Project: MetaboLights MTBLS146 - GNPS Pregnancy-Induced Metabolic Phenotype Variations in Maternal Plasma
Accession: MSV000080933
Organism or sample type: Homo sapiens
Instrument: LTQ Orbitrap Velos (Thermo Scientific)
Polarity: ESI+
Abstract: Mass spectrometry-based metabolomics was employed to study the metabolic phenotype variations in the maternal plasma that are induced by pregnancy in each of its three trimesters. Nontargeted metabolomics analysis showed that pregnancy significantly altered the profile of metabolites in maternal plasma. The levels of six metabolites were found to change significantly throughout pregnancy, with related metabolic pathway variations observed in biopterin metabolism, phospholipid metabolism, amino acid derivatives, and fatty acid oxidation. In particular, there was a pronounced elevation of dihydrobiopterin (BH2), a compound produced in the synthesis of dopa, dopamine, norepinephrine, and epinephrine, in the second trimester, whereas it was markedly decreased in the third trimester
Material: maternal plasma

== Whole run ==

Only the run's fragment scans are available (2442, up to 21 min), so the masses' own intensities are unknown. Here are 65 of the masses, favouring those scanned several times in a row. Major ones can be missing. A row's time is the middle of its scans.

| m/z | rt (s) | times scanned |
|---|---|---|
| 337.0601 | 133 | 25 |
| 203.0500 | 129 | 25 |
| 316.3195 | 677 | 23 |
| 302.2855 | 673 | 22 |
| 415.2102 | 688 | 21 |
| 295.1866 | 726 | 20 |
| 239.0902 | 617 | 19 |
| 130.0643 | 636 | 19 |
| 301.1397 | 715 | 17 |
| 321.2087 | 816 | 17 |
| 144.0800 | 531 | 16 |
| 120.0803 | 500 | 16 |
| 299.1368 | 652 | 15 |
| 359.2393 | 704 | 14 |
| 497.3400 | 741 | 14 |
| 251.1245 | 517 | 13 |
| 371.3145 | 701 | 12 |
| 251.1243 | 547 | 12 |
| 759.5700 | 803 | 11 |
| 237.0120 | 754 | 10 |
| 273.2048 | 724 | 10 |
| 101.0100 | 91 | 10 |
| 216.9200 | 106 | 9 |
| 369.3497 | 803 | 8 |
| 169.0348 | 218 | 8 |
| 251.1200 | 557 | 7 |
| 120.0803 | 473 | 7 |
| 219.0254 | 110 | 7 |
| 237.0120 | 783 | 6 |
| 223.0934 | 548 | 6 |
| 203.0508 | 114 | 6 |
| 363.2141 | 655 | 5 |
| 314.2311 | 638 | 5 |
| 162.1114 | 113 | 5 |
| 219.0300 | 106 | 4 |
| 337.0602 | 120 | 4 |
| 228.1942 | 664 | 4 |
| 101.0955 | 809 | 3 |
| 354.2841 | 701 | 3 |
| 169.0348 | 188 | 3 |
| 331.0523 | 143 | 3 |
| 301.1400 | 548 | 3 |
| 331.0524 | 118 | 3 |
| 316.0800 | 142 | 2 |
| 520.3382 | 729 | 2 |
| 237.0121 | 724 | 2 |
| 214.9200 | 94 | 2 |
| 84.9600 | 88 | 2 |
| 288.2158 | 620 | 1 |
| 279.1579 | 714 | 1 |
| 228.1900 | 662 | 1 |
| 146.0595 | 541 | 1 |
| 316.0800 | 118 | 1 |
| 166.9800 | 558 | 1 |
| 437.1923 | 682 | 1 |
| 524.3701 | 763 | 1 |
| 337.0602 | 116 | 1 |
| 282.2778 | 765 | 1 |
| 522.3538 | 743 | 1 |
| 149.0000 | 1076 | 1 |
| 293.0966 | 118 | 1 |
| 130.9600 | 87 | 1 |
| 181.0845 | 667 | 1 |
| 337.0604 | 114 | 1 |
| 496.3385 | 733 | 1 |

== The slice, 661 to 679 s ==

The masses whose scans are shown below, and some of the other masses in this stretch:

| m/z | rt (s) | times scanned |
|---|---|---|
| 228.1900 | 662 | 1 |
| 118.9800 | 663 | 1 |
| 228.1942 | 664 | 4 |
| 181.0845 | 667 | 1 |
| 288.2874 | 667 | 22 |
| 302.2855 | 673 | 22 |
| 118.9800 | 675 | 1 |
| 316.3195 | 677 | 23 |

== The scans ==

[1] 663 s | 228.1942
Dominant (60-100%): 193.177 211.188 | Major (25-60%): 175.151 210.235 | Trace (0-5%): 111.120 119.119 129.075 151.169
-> Ion formula C13H26NO2+; adduct and structure open. A better scan would help confirm this. Some main peaks are unassigned, so the spectrum may be mixed.

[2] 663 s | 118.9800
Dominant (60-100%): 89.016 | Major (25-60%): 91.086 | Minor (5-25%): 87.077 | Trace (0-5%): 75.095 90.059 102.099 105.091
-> Likely inorganic or metal-containing ion. A better scan would help confirm this.

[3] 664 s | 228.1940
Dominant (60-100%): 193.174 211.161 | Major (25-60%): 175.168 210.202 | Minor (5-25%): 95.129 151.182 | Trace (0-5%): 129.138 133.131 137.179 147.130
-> Best ion formula, uncertain: C13H26NO2+. A better scan would help confirm this. Some main peaks are unassigned, so the spectrum may be mixed.

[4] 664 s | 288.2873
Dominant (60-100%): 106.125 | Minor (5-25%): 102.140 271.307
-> Best ion formula, uncertain: C17H38NO2+. A better scan would help confirm this. Some main peaks are unassigned, so the spectrum may be mixed.

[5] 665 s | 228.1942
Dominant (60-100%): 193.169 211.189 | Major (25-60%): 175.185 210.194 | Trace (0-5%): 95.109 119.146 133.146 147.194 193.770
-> Best ion formula, uncertain: C13H26NO2+. A better scan would help confirm this. Some main peaks are unassigned, so the spectrum may be mixed.

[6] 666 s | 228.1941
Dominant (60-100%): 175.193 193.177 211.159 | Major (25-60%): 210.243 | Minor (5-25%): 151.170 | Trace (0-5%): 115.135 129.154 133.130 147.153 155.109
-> Best ion formula, uncertain: C13H26NO2+. A better scan would help confirm this. Some main peaks are unassigned, so the spectrum may be mixed.

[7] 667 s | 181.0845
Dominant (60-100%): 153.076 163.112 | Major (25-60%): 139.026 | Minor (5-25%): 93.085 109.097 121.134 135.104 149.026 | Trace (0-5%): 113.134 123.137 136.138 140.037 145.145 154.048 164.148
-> Best ion formula, uncertain: C10H13O3+. A better scan would help confirm this. Some main peaks are unassigned, so the spectrum may be mixed.

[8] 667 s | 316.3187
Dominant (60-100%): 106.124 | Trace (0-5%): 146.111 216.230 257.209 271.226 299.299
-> Best ion formula, uncertain: C19H42NO2+. A better scan would help confirm this. Some main peaks are unassigned, so the spectrum may be mixed.

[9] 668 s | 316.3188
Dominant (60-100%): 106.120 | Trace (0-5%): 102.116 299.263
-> Best ion formula, uncertain: C19H42NO2+. A better scan would help confirm this. Some main peaks are unassigned, so the spectrum may be mixed.

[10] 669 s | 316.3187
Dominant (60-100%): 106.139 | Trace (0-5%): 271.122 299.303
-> Best ion formula, uncertain: C19H42NO2+. A better scan would help confirm this. Some main peaks are unassigned, so the spectrum may be mixed.

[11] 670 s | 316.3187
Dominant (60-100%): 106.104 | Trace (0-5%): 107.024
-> Best ion formula, uncertain: C19H42NO2+. A better scan would help confirm this. Some main peaks are unassigned, so the spectrum may be mixed.

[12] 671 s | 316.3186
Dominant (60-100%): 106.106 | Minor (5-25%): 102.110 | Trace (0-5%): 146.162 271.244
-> Best ion formula, uncertain: C19H42NO2+. A better scan would help confirm this. Some main peaks are unassigned, so the spectrum may be mixed.

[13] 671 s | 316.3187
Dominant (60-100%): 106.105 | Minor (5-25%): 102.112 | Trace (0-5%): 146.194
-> Best ion formula, uncertain: C19H42NO2+. A better scan would help confirm this. Some main peaks are unassigned, so the spectrum may be mixed.

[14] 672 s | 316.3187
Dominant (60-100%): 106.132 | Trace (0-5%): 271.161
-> Best ion formula, uncertain: C19H42NO2+. A better scan would help confirm this. Some main peaks are unassigned, so the spectrum may be mixed.

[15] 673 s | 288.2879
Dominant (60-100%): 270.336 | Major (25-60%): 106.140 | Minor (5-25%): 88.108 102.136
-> Best ion formula, uncertain: C17H38NO2+. A better scan would help confirm this. Some main peaks are unassigned, so the spectrum may be mixed.

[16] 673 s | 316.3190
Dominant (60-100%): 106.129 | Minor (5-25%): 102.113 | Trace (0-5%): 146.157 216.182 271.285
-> Best ion formula, uncertain: C19H42NO2+. A better scan would help confirm this. Some main peaks are unassigned, so the spectrum may be mixed.

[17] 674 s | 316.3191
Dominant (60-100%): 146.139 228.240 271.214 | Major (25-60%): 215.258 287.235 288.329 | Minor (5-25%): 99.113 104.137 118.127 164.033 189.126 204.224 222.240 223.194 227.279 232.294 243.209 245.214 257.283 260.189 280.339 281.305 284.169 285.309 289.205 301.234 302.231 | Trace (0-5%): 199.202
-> Best ion formula, uncertain: C19H42NO2+. A better scan would help confirm this. Some main peaks are unassigned, so the spectrum may be mixed.

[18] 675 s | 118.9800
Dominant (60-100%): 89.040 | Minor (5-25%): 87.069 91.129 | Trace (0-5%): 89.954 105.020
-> Likely inorganic or metal-containing ion. A better scan would help confirm this.

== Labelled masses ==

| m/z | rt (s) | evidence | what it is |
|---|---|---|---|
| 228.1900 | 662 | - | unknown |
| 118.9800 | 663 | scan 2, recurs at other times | probably an inorganic or metal-containing ion (perhaps background, or a peak's tail) |
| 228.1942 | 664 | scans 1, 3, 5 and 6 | probably C13H26NO2+ (the spectrum may be mixed) |
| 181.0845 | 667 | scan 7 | tentatively C10H13O3+ (the spectrum may be mixed) |
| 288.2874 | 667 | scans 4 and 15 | tentatively C17H38NO2+ (the spectrum may be mixed) |
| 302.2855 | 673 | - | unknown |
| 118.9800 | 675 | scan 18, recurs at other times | probably an inorganic or metal-containing ion (perhaps background, or a peak's tail) |
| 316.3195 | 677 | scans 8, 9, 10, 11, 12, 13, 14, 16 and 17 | tentatively C19H42NO2+ (the spectrum may be mixed) |